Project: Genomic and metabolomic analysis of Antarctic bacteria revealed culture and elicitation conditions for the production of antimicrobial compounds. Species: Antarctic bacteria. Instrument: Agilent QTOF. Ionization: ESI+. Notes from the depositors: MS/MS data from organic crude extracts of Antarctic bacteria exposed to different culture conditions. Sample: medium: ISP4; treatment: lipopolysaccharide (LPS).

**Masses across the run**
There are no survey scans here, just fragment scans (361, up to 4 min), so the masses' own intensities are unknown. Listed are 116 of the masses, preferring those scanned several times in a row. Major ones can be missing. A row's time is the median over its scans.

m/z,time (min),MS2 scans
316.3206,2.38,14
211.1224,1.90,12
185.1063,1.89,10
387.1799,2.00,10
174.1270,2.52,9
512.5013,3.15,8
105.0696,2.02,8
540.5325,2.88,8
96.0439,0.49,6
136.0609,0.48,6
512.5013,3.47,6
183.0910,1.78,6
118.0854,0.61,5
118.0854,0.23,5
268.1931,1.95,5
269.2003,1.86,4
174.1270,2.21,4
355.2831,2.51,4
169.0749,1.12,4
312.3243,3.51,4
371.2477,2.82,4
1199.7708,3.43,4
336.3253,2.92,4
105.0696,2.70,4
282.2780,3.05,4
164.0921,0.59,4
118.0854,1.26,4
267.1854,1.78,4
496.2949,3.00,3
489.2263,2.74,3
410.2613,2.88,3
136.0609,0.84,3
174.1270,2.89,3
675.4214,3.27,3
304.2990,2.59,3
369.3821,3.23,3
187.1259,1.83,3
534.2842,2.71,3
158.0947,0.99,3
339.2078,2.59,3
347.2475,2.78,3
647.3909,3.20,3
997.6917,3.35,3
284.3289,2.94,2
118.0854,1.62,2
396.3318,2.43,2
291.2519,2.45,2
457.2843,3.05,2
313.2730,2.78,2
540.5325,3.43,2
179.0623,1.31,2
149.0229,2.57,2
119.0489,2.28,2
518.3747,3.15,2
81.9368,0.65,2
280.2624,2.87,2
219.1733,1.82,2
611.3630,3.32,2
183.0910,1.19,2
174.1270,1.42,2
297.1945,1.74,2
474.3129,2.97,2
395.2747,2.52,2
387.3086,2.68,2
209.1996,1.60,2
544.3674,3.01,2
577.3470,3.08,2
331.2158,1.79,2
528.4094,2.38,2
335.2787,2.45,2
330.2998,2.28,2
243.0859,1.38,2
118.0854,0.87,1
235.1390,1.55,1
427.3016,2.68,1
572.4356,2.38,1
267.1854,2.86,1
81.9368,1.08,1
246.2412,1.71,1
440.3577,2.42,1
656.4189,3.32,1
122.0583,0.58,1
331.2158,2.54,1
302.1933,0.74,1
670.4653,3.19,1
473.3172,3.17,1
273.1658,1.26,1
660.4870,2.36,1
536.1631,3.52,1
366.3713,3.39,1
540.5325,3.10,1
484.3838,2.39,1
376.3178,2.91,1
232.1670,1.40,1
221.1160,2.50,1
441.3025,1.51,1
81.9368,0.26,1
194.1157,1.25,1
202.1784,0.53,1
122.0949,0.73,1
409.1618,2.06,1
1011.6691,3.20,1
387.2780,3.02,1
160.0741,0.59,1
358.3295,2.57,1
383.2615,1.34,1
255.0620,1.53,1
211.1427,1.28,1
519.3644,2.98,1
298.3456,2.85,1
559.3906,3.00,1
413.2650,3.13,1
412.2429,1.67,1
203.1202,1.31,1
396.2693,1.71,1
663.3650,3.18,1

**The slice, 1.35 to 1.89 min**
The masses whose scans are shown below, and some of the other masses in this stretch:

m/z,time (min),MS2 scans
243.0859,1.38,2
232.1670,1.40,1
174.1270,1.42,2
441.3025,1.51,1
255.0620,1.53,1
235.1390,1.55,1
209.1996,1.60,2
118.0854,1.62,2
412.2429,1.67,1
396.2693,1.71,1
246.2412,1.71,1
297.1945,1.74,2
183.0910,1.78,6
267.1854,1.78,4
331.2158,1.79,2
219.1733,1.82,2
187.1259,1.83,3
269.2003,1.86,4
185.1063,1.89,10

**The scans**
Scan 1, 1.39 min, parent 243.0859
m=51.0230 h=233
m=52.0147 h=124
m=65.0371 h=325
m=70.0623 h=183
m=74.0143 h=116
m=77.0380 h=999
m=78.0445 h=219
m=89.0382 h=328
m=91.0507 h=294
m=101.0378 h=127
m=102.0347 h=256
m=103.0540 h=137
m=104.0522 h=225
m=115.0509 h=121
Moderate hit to lumichrome, O=c1[nH]c(=O)[nH]c2nc3cc(C)c(C)cc3nc12; C12H10N4O2 as [M+H]+. The formula is firmer than the structure.
Fragment ions: 103.0540: C8H7+ | 102.0347: C7H4N+ | 101.0378: C8H5+ | 89.0382: C7H5+ | 77.0380: C6H5+ | 65.0371: C5H5+ | 51.0230: C4H3+

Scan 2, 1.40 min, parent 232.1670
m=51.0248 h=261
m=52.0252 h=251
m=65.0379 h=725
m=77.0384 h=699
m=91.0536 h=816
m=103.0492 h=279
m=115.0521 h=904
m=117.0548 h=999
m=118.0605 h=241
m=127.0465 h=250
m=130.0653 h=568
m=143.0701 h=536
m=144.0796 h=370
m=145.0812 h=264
Not annotated.

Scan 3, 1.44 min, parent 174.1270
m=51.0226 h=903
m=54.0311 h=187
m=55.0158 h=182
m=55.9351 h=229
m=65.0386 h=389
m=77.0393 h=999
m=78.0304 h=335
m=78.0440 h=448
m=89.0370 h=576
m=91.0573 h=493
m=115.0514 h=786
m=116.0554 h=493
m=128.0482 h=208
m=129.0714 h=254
The ion is C12H16N+. A better scan would help confirm this. Much of the strong signal is not assigned to this ion.

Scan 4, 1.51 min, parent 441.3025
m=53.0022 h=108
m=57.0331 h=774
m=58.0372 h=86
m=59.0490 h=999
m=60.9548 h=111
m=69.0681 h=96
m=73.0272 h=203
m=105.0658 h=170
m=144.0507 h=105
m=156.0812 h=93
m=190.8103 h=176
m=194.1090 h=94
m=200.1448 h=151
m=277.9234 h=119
Small ions: 73.0272 C3H5O2+, 69.0681 C5H9+, 59.0490 C3H7O+, 57.0331 C3H5O+.

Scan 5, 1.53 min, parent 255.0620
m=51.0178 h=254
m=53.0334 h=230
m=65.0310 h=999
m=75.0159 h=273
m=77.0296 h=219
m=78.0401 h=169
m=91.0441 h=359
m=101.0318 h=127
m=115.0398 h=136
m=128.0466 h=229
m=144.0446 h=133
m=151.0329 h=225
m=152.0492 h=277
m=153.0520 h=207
Ion formula probably C15H11O4+. A better scan would help confirm this. Much of the strong signal is not assigned to this ion.

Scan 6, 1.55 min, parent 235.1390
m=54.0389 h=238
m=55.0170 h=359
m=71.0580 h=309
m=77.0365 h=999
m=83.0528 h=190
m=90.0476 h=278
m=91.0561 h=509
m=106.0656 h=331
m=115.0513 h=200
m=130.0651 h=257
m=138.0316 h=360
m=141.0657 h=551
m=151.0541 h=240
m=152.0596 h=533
Small ions: 55.0170 C3H3O+.

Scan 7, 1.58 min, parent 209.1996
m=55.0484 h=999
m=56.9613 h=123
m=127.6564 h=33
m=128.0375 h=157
Ion formula probably C13H25N2+. A better scan would help confirm this. Much of the strong signal is not assigned to this ion.

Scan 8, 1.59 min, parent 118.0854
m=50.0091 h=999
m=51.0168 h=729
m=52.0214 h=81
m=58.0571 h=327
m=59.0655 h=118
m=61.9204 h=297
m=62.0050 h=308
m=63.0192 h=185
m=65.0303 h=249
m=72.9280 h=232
The ion is C5H12NO2+. A better scan would help confirm this. Much of the strong signal is not assigned to this ion.

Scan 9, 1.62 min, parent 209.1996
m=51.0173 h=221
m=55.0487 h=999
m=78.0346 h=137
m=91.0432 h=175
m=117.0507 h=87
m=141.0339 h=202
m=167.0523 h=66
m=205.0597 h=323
Ion formula probably C13H25N2+. A better scan would help confirm this. Much of the strong signal is not assigned to this ion.

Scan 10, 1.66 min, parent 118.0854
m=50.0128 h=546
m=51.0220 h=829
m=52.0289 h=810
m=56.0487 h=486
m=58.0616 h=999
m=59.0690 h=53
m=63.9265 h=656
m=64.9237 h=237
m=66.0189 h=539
Ion formula probably C5H12NO2+. Much of the strong signal is not assigned to this ion.

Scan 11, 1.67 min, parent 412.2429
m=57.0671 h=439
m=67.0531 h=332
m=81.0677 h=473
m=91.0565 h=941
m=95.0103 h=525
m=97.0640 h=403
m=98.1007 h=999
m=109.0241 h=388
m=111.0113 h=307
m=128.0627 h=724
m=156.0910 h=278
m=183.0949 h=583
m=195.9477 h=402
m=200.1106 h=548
Unknown.

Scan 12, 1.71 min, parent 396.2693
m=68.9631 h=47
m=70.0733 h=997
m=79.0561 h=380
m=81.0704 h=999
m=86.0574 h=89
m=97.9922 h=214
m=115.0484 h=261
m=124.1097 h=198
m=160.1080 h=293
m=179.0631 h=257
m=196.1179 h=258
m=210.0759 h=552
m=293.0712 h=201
Small ions: 115.0484 C4H7N2O2+, 81.0704 C6H9+.

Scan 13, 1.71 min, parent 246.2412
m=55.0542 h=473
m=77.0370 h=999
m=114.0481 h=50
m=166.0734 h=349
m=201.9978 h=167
The ion is C14H32NO2+. A better scan would help confirm this. Much of the strong signal is not assigned to this ion.

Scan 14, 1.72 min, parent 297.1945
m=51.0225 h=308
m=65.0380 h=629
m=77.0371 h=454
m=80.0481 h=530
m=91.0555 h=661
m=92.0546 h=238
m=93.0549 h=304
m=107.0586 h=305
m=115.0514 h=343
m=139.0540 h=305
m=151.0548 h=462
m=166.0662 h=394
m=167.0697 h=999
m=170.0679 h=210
Likely formula C19H24N2O ([M+H]+, ion C19H25N2O+). Estimated probability 0.89.
Fragment ions: 166.0662: C12H8N+ | 151.0548: C12H7+ | 139.0540: C11H7+ | 107.0586: C6H7N2+ | 91.0555: C7H7+ | 80.0481: C5H6N+ | 77.0371: C6H5+ | 65.0380: C5H5+ | 51.0225: C4H3+

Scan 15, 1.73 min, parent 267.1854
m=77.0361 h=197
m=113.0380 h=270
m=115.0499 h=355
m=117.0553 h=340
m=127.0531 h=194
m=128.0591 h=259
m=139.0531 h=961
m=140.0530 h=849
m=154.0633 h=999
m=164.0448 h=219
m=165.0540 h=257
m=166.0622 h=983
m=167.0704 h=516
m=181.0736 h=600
Probably not a sample metabolite as such: calcium adduct ion, CaC14H29NO+. Estimated probability 0.55.

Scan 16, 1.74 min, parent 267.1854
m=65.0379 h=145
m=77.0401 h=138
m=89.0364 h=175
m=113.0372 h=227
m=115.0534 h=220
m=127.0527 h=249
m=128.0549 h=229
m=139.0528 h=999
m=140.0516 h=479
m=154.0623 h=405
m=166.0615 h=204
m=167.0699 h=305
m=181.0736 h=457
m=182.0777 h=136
Probably not a sample metabolite as such: calcium adduct ion, CaC14H29NO+. Estimated probability 0.55.

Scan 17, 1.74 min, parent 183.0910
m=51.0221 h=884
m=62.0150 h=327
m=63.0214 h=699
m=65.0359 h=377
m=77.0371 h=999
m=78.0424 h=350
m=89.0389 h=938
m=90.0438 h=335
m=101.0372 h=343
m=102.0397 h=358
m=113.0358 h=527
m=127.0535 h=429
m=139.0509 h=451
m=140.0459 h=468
Likely formula C12H10N2 ([M+H]+, ion C12H11N2+). Estimated probability 0.98.
Fragment ions: 127.0535: C10H7+ (loss of C2H4N2) | 101.0372: C8H5+ (loss of C4H6N2) | 89.0389: C7H5+ (loss of C5H6N2) | 77.0371: C6H5+ | 63.0214: C5H3+ | 51.0221: C4H3+
Possible structures for C12H10N2 [M+H]+ (probability): 5,10-dihydrophenazine, c1ccc2c(c1)Nc1ccccc1N2: 0.07 | 9H-carbazol-3-amine, Nc1ccc2[nH]c3ccccc3c2c1: 0.05 | none of these: 0.88

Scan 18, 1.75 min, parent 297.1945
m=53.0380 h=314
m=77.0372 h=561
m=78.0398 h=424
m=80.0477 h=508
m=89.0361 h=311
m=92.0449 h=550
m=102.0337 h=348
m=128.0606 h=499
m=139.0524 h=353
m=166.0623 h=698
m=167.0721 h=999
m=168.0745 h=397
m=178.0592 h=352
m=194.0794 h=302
Likely formula C19H24N2O ([M+H]+, ion C19H25N2O+). Much of the strong signal is not assigned to this ion.

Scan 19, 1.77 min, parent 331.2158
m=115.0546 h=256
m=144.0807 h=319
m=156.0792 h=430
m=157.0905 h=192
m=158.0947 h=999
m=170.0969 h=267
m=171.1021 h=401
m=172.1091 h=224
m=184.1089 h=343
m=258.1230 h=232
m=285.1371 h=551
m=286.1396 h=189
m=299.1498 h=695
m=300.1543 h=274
[M]+ of C23H27N2; best candidate, uncertain: CN1C(=CC2=[N+](C)c3ccccc3C2(C)C)C(C)(C)c2ccccc21. Much of the strong signal is not assigned to this ion.

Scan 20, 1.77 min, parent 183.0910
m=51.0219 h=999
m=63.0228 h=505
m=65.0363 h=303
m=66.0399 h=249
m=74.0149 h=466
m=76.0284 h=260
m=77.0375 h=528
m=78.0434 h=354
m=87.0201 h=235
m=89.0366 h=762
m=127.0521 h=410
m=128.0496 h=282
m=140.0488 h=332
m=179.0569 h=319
The ion is C12H11N2+. A better scan would help confirm this. Much of the strong signal is not assigned to this ion.

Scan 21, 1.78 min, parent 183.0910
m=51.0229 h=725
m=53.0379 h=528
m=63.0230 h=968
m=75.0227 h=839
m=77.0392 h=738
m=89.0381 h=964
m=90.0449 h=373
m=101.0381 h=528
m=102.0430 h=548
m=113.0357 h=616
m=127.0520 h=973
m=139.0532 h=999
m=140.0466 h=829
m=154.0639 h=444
Likely formula C12H10N2 ([M+H]+, ion C12H11N2+). Estimated probability 0.96.
Fragment ions: 154.0639: C11H8N+ (loss of CH3N) | 139.0532: C11H7+ (loss of CH4N2) | 101.0381: C8H5+ (loss of C4H6N2) | 89.0381: C7H5+ (loss of C5H6N2) | 77.0392: C6H5+ | 63.0230: C5H3+ | 53.0379: C4H5+ | 51.0229: C4H3+

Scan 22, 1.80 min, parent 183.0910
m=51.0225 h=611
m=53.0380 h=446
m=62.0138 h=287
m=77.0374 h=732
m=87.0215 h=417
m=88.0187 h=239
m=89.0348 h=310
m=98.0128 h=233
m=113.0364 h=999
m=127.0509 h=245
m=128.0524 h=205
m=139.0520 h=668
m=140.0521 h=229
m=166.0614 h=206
The ion is C12H11N2+. A better scan would help confirm this. Much of the strong signal is not assigned to this ion.

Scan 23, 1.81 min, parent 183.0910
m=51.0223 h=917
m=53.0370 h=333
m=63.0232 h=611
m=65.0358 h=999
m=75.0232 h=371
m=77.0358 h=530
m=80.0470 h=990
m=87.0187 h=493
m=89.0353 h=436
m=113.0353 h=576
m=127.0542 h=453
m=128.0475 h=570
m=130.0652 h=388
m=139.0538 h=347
The ion is C12H11N2+. A better scan would help confirm this. Much of the strong signal is not assigned to this ion.

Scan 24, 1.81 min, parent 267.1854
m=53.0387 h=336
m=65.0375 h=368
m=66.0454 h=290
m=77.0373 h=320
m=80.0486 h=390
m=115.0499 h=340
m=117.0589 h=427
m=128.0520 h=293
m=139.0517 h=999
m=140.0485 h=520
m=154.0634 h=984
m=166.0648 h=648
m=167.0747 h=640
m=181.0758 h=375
Probably not a sample metabolite as such: calcium adduct ion, CaC14H29NO+. Estimated probability 0.55.

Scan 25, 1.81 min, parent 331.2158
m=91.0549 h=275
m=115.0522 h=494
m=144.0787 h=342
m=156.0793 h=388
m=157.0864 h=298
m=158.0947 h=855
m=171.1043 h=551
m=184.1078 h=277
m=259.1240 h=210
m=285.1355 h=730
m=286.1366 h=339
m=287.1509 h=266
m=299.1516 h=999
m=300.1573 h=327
Ion formula probably C23H27N2+. Estimated probability 0.88.
Fragment ions: 287.1509: C20H19N2+ (loss of C3H8) | 259.1240: C18H15N2+ (loss of C5H12) | 158.0947: C11H12N+ | 156.0793: C11H10N+ | 144.0787: C10H10N+ | 115.0522: C9H7+ | 91.0549: C7H7+

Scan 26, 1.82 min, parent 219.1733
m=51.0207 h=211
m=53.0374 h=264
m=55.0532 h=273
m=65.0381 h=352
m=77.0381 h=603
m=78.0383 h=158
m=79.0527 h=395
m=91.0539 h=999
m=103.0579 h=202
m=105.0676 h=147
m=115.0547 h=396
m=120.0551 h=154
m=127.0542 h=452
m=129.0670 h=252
The ion is C15H23O+. Estimated probability 0.99.
Fragment ions: 115.0547: C9H7+ | 91.0539: C7H7+ | 79.0527: C6H7+ | 77.0381: C6H5+ | 65.0381: C5H5+ | 55.0532: C4H7+ | 53.0374: C4H5+

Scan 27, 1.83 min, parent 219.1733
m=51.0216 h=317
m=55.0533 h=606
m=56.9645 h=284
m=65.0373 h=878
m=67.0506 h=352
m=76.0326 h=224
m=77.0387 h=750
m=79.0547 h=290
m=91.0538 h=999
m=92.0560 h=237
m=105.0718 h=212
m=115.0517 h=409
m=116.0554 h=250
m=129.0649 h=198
Likely formula C15H22O ([M+H]+, ion C15H23O+). A better scan would help confirm this. Estimated probability 0.87.
Fragment ions: 91.0538: C7H7+ | 79.0547: C6H7+ | 77.0387: C6H5+ | 65.0373: C5H5+ | 55.0533: C4H7+ | 51.0216: C4H3+

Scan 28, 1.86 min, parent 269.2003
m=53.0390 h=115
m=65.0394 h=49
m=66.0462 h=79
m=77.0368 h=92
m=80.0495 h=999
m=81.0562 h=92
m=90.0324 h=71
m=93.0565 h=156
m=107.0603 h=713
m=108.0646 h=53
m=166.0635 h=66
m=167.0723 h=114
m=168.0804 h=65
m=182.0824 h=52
Formula C18H24N2, ion [M+H]+. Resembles 6PPD (N(c1ccccc1)c1ccc(NC(C)CC(C)C)cc1) but not peak for peak; possibly an isomer.
Fragment ions: 107.0603: C6H7N2+ | 80.0495: C5H6N+ | 65.0394: C5H5+ | 53.0390: C4H5+

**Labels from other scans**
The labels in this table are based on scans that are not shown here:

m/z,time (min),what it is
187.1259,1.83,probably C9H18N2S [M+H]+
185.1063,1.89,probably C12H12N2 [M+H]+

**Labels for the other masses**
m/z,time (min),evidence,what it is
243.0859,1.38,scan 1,"tentatively lumichrome or an isomer, C12H10N4O2 [M+H]+"
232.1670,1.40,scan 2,unknown
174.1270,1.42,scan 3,probably C12H16N+ (the spectrum may be mixed)
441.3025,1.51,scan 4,unknown
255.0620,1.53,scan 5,tentatively C15H11O4+ (the spectrum may be mixed)
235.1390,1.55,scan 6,unknown
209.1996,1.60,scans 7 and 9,tentatively C13H25N2+ (the spectrum may be mixed)
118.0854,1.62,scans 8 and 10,probably C5H12NO2+ (the spectrum may be mixed)
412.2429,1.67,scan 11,unknown
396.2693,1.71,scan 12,unknown
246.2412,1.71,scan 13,probably C14H32NO2+ (the spectrum may be mixed)
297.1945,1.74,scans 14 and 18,probably C19H24N2O [M+H]+
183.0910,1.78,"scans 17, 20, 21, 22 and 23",probably C12H10N2 [M+H]+
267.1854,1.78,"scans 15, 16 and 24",probably a calcium adduct ion
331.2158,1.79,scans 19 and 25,"tentatively CN1C(=CC2=[N+](C)c3ccccc3C2(C)C)C(C)(C)c2ccccc21, C23H27N2 [M]+ (the spectrum may be mixed), usually a lab contaminant"
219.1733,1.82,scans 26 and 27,probably C15H22O [M+H]+
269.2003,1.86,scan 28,"tentatively 6PPD or an isomer, C18H24N2 [M+H]+, usually a lab contaminant"